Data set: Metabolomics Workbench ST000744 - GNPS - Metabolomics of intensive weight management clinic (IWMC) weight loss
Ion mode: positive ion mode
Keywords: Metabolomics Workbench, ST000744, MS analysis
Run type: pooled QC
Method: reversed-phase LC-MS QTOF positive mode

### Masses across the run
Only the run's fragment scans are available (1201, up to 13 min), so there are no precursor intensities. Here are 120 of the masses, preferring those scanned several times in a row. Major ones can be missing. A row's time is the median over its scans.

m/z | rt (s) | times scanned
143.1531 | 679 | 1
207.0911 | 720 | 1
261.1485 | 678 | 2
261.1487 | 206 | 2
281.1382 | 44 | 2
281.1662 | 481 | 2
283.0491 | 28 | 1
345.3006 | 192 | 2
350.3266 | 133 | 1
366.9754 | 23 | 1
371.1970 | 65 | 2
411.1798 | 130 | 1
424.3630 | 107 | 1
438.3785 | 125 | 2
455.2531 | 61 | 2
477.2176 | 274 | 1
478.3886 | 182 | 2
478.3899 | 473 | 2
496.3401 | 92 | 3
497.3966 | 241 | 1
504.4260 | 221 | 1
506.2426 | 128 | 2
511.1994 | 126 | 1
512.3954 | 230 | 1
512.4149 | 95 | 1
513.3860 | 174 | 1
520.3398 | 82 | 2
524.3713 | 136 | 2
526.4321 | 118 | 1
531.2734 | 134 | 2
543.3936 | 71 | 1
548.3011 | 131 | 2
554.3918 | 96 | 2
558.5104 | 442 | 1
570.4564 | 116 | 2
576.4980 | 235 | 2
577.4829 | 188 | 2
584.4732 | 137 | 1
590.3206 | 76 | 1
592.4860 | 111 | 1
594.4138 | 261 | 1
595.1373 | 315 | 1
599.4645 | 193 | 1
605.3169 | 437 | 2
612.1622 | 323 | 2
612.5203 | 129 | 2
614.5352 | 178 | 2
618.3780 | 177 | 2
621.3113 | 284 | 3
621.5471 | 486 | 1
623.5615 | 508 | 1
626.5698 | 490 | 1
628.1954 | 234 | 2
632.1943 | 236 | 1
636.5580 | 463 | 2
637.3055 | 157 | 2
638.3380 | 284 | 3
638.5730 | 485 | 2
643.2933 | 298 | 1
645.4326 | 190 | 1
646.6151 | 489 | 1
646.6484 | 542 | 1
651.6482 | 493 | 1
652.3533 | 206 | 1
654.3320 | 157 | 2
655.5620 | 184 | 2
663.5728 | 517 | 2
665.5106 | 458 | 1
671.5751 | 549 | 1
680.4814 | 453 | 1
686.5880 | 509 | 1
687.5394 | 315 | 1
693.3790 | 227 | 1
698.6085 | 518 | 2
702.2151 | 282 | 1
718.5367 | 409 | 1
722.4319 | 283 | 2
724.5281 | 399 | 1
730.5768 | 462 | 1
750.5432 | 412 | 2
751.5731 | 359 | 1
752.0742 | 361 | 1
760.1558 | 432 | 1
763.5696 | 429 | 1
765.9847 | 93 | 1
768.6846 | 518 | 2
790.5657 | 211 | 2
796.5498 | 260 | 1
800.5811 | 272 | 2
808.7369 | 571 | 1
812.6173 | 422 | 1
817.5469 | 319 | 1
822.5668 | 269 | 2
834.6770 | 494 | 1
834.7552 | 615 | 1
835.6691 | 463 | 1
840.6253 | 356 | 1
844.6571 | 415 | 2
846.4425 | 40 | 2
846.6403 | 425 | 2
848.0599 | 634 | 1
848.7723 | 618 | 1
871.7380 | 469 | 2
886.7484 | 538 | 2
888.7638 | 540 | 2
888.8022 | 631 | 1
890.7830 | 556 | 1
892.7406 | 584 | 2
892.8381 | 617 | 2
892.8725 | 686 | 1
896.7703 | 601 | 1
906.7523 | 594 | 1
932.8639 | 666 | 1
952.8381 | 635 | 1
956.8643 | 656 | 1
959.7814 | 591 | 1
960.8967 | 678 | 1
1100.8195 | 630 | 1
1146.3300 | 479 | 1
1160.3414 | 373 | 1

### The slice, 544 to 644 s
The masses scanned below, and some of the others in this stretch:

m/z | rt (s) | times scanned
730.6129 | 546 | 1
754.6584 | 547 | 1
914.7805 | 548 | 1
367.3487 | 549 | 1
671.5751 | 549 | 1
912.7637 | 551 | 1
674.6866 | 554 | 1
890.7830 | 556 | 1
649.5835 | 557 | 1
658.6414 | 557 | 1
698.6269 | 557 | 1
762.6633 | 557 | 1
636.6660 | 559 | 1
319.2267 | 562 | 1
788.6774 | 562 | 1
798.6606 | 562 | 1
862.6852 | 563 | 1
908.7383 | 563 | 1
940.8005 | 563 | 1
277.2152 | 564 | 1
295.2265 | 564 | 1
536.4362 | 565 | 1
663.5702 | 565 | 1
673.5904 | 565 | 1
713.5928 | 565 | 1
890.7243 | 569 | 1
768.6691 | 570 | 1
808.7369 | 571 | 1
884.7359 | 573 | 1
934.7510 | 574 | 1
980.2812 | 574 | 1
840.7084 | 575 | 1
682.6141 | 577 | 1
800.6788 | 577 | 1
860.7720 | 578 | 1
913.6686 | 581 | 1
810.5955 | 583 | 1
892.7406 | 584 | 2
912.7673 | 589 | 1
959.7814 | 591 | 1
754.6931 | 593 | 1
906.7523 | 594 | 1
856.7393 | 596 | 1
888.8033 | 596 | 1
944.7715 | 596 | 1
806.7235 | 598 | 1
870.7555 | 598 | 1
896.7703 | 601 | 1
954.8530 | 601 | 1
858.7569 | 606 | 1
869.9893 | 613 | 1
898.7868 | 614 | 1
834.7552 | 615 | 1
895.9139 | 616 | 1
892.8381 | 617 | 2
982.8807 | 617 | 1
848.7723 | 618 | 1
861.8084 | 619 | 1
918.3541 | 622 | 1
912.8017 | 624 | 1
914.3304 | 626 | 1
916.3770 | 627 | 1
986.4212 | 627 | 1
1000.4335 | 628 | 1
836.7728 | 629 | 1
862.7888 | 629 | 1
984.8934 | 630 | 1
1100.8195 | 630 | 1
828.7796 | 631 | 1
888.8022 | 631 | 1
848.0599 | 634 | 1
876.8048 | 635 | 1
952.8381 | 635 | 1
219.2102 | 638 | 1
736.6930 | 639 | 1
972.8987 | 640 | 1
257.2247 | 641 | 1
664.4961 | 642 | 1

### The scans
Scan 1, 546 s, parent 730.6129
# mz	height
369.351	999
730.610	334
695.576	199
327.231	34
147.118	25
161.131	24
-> Probably CE 22:6;O, C49H76O3, as [M+NH4]+. (p = 0.85).
Peak formulas, by exact mass:
369.351 C27H45+
695.576 C49H75O2+ (H2O + NH3 lost)
730.610 C49H80NO3+ precursor

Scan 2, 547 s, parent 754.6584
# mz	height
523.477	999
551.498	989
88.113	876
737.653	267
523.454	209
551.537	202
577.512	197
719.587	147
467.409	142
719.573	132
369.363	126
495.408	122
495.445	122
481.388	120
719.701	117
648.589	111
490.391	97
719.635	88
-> Small ions: 88.113 C5H14N+. No confident formula. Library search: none.

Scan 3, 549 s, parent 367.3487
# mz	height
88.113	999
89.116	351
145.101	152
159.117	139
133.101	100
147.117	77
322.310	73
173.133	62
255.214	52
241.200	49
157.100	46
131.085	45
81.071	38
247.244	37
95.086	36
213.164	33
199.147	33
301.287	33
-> Small ions: 159.117 C12H15+, 147.117 C11H15+, 145.101 C11H13+, 133.101 C10H13+, 88.113 C5H14N+. No confident formula. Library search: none.

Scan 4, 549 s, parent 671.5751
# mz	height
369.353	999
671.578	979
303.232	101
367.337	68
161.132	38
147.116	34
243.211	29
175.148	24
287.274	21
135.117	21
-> Probably CE 20:5, C47H74O2, as [M+H]+. (p = 0.75).
Peak formulas, by exact mass:
303.232 C20H31O2+
367.337 C27H43+
369.353 C27H45+
671.578 C47H75O2+ precursor

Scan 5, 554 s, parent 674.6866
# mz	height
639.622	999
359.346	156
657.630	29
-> Reads as inorganic or metal-containing ion. (p = 0.80)

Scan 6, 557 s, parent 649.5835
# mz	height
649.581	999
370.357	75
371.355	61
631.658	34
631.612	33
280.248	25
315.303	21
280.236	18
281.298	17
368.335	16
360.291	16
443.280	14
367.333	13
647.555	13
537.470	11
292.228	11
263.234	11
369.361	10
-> Ion formula probably C45H75O2+. The selected precursor is its M+2 isotope peak.

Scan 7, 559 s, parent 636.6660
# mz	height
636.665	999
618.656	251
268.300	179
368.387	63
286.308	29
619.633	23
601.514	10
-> [M+H]+ of C42H85NO2; a weak lead is N-[(2S,3R)-3-hydroxyoctadecan-2-yl]tetracosanamide, CCCCCCCCCCCCCCCCCCCCCCCC(=O)NC(C)C(O)CCCCCCCCCCCCCCC or something close to it. (p = 0.53).
Peak formulas, by exact mass:
268.300 C18H38N+
368.387 C24H50NO+
618.656 C42H84NO+ (H2O lost)
636.665 C42H86NO2+ precursor

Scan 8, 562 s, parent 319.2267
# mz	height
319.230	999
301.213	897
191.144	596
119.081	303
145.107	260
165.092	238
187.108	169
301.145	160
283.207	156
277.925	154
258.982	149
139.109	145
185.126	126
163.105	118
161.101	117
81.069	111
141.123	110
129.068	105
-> Small ions: 81.069 C6H9+. No confident formula. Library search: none.

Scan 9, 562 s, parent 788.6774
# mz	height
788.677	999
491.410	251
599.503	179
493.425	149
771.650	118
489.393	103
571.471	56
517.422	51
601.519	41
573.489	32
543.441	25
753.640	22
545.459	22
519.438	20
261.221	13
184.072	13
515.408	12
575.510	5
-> Lipid: TG 46:4 (C49H86O6, [M+NH4]+).
Peak formulas, by exact mass:
261.221 C18H29O+
489.393 C31H53O4+
491.410 C31H55O4+
493.425 C31H57O4+
515.408 C33H55O4+
517.422 C33H57O4+
519.438 C33H59O4+
543.441 C35H59O4+
545.459 C35H61O4+
571.471 C37H63O4+
573.489 C37H65O4+
599.503 C39H67O4+ (C10H23NO2 lost)
601.519 C39H69O4+ (C10H21NO2 lost)
753.640 C49H85O5+ (H2O + NH3 lost)
771.650 C49H87O6+ (NH3 lost)
788.677 C49H90NO6+ precursor

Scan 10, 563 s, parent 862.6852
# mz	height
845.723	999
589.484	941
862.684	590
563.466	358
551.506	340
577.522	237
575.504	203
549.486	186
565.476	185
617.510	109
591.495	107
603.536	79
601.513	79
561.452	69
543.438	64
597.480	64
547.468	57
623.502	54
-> The ion is C55H92NO6+. (p = 0.94). Likely class: Glycerolipids.
Peak formulas, by exact mass:
543.438 C35H59O4+
547.468 C35H63O4+
549.486 C35H65O4+
561.452 C35H61O5+
563.466 C35H63O5+
575.504 C37H67O4+
589.484 C37H65O5+
591.495 C37H67O5+
603.536 C39H71O4+
617.510 C39H69O5+
623.502 C41H67O4+
862.684 C55H92NO6+ precursor

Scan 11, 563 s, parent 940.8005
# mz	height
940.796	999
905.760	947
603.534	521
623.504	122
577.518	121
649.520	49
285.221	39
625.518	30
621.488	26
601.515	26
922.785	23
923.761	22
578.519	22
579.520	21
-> Ion formula probably C59H106NO7+.
Peak formulas, by exact mass:
285.221 C20H29O+
577.518 C37H69O4+
603.534 C39H71O4+
623.504 C41H67O4+
905.760 C59H101O6+ (H2O + NH3 lost)
940.796 C59H106NO7+ precursor

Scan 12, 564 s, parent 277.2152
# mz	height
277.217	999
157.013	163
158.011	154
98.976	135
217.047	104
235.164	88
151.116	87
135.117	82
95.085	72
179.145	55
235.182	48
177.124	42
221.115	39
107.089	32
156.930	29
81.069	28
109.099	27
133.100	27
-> Ion formula probably C18H29O2+. A better scan would help confirm this.

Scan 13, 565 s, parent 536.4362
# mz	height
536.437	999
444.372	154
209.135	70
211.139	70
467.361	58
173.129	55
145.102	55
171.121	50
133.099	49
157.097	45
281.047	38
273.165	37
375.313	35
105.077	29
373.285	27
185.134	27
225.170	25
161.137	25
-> Small ions: 145.102 C11H13+. No confident formula. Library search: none.

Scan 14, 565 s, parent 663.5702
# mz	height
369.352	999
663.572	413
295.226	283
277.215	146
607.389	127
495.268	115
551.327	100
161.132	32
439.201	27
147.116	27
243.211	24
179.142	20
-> Ion C45H75O3+, likely [M+H]+ of C45H74O3; structure open. (p = 0.98). Likely class: Steroids and steroid derivatives.
Peak formulas, by exact mass:
277.215 C18H29O2+
295.226 C18H31O3+
369.352 C27H45+
663.572 C45H75O3+ precursor
Possible structures for C45H74O3 [M+H]+ (probability):
CCCCCc1oc(CCCCCCC(=O)OC2CCC3(C)C(=CCC4C3CCC3(C)C(C(C)CCCC(C)C)CCC43)C2)c(C)c1C (14%)
something else (86%)

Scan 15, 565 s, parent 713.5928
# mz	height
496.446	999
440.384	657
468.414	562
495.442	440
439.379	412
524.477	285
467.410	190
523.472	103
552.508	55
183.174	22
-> Candidate ion formulas, none certain: C42H81O8+ 0.59. The first would be C42H80O8 as [M+H]+. Under C42H81O8+: assigned ions: 523.472 C33H63O4+, 495.442 C31H59O4+, 467.410 C29H55O4+, 439.379 C27H51O4+. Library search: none.

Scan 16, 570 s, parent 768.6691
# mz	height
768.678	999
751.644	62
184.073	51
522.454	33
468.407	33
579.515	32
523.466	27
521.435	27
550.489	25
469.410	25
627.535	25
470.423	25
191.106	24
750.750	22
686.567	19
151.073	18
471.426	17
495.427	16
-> Precursor loses NH3 to 751.644. No confident formula. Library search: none.

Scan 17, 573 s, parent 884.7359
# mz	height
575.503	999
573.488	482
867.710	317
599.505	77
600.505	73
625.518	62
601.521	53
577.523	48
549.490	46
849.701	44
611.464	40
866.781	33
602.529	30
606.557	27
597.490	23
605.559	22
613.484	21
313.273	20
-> Ion formula probably C55H98NO7+.
Peak formulas, by exact mass:
573.488 C37H65O4+
575.503 C37H67O4+
599.505 C39H67O4+
601.521 C39H69O4+
611.464 C39H63O5+
625.518 C41H69O4+
849.701 C55H93O6+ (H2O + NH3 lost)
867.710 C55H95O7+ (NH3 lost)

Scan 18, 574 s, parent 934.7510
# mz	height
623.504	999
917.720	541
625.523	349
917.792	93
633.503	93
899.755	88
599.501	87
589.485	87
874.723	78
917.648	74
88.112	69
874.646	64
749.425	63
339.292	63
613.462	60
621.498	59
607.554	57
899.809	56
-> Ion formula probably C59H100NO7+. A better scan would help confirm this. (p = 0.88).
Peak formulas, by exact mass:
599.501 C39H67O4+
623.504 C41H67O4+
874.723 C57H96NO5+ (C2H4O2 lost)
917.720 C59H97O7+ (NH3 lost)

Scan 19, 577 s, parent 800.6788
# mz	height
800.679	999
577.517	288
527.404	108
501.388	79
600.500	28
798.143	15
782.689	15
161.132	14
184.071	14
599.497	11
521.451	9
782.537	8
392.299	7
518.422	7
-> Ion formula probably C48H91NNaO6+. Another ion of the same compound would help confirm this. (p = 0.68).
Peak formulas, by exact mass:
161.132 C12H17+
501.388 C30H54NaO4+
527.404 C32H56NaO4+
800.679 C48H91NNaO6+ precursor

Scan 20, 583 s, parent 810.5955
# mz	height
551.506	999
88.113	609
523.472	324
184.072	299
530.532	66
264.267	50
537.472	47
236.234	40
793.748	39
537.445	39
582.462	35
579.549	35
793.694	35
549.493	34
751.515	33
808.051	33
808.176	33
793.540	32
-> Ion C46H85NO8P+, likely [M+H]+ of C46H84NO8P; structure open. (p = 0.89). Likely class: Glycerophospholipids.
Peak formulas, by exact mass:
184.072 C5H15NO4P+
264.267 C18H34N+
523.472 C33H63O4+
530.532 C36H68NO+

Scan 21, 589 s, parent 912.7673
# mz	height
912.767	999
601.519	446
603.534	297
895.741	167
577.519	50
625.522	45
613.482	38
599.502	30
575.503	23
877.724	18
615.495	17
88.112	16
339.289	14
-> Ion formula probably C57H102NO7+.
Peak formulas, by exact mass:
575.503 C37H67O4+
577.519 C37H69O4+
599.502 C39H67O4+
601.519 C39H69O4+
603.534 C39H71O4+
613.482 C39H65O5+
625.522 C41H69O4+
877.724 C57H97O6+ (H2O + NH3 lost)
895.741 C57H99O7+ (NH3 lost)
912.767 C57H102NO7+ precursor

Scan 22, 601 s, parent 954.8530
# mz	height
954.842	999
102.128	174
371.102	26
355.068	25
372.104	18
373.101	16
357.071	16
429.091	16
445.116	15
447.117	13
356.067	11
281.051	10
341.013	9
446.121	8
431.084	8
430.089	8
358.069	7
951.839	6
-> Ion formula probably C61H112NO6+. A better scan would help confirm this. (p = 0.82)

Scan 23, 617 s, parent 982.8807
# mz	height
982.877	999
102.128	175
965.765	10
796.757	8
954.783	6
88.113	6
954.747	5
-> Ion formula probably C63H116NO6+. A better scan would help confirm this. (p = 0.79).
Peak formulas, by exact mass:
796.757 C53H98NO3+ (C10H18O3 lost)
982.877 C63H116NO6+ precursor

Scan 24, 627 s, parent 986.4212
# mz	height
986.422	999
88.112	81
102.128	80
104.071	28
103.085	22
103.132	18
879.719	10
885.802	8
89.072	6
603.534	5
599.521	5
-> Small ions: 104.071 C4H10NO2+, 102.128 C6H16N+, 89.072 C3H9N2O+, 88.112 C5H14N+. No confident formula. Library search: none.

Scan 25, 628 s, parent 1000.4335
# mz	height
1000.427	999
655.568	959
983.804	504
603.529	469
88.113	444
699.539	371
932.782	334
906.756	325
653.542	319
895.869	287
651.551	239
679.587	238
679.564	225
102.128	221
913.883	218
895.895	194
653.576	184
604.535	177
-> Small ions: 102.128 C6H16N+, 88.113 C5H14N+. No confident formula. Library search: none.

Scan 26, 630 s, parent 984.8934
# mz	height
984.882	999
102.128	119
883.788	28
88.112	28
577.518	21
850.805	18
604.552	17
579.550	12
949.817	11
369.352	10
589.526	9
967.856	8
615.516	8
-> Ion formula probably C63H118NO6+. A better scan would help confirm this. (p = 0.78).
Peak formulas, by exact mass:
369.352 C27H45+
577.518 C37H69O4+
579.550 C41H71O+
604.552 C35H74NO6+
850.805 C57H104NO3+ (C6H14O3 lost)
984.882 C63H118NO6+ precursor

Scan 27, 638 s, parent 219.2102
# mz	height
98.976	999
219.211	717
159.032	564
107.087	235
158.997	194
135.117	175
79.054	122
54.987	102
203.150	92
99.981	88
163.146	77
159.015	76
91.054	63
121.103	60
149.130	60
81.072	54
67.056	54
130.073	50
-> Small ions: 135.117 C10H15+, 91.054 C7H7+, 79.054 C6H7+. No confident formula. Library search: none.

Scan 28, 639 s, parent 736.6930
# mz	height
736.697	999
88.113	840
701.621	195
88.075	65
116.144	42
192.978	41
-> Ion formula probably C50H90NO2+. (p = 0.76).
Peak formulas, by exact mass:
88.075 C4H10NO+
88.113 C5H14N+
116.144 C7H18N+
736.697 C50H90NO2+ precursor

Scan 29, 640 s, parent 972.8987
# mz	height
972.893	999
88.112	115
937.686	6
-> Ion formula probably C62H118NO6+. A better scan would help confirm this. (p = 0.73)

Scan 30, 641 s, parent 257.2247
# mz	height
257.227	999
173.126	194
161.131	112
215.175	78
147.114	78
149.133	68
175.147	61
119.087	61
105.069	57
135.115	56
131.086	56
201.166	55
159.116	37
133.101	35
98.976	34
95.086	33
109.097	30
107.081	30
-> Ion formula probably C19H29+. The call may need more than this one scan.

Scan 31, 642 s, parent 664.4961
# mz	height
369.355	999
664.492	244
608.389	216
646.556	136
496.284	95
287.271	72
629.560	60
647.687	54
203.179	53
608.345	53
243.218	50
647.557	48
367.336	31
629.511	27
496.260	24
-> Ion formula probably C39H70NO5S+. (p = 0.64).
Peak formulas, by exact mass:
203.179 C15H23+
287.271 C21H35+
369.355 C24H49S+
664.492 C39H70NO5S+ precursor

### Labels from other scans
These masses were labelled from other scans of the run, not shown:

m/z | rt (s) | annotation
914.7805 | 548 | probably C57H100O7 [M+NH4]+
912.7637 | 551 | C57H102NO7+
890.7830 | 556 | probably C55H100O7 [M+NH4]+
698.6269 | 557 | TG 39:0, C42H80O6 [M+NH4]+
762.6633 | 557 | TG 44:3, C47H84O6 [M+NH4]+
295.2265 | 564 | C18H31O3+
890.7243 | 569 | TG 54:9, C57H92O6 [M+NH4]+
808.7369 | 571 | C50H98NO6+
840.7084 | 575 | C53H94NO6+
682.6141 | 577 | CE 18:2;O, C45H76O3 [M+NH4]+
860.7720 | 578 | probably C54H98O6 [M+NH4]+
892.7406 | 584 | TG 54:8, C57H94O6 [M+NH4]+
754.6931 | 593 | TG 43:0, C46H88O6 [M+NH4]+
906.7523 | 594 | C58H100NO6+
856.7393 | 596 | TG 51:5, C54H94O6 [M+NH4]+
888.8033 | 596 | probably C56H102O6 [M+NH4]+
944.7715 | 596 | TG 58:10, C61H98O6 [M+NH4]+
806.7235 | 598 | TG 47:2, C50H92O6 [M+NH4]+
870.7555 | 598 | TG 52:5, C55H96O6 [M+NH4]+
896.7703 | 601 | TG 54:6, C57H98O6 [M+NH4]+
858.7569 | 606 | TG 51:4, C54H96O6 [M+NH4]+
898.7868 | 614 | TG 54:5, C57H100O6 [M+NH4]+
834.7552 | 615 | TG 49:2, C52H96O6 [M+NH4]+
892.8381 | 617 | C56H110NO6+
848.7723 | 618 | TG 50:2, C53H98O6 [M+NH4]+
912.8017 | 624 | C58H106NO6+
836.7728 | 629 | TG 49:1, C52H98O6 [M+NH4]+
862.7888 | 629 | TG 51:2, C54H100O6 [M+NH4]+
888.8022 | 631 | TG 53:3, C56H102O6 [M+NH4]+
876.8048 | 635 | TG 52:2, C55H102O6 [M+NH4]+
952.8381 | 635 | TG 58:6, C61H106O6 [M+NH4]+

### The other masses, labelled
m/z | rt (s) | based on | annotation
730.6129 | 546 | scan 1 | likely CE 22:6;O, C49H76O3 [M+NH4]+
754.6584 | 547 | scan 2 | not assigned
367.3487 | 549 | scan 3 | not assigned
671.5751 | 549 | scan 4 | likely CE 20:5, C47H74O2 [M+H]+
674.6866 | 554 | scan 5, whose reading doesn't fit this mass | not assigned
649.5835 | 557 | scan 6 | perhaps an isotope peak of C45H75O2+
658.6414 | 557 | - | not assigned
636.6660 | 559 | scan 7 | tentatively N-[(2S,3R)-3-hydroxyoctadecan-2-yl]tetracosanamide or an isomer, C42H85NO2 [M+H]+
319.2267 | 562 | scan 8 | not assigned
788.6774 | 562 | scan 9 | TG 46:4, C49H86O6 [M+NH4]+
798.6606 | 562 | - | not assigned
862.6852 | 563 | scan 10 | C55H92NO6+
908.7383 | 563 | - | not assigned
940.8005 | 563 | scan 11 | tentatively C59H106NO7+
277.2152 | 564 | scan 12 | tentatively C18H29O2+
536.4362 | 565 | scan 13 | not assigned
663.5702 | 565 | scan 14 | probably C45H74O3 [M+H]+
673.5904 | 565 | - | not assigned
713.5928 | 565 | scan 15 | not assigned
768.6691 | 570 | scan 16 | not assigned
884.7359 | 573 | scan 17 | tentatively C55H98NO7+
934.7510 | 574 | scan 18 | tentatively C59H100NO7+
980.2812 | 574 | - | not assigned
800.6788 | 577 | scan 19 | tentatively C48H91NNaO6+
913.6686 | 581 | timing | probably [M+K]+ of the molecule that gives 892.7406 (TG 54:8)
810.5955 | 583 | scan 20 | probably C46H84NO8P [M+H]+
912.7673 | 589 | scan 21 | tentatively C57H102NO7+
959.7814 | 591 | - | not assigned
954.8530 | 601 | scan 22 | tentatively C61H112NO6+
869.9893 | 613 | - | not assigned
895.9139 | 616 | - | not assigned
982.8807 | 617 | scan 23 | tentatively C63H116NO6+
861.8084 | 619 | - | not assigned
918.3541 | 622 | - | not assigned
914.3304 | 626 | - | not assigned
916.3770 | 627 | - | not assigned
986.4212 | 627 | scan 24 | not assigned
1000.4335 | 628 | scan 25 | not assigned
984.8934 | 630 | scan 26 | tentatively C63H118NO6+
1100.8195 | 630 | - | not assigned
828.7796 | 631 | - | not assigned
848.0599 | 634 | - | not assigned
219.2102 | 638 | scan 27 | not assigned
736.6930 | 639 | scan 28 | tentatively C50H90NO2+
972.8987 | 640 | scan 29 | tentatively C62H118NO6+
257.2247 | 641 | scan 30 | tentatively C19H29+
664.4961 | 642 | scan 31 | tentatively C39H70NO5S+

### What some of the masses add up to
- At 584 s, 2 masses probably come from one molecule, TG 54:8 (C57H94O6): 892.7406 [M+NH4]+ and 913.6686 [M+K]+.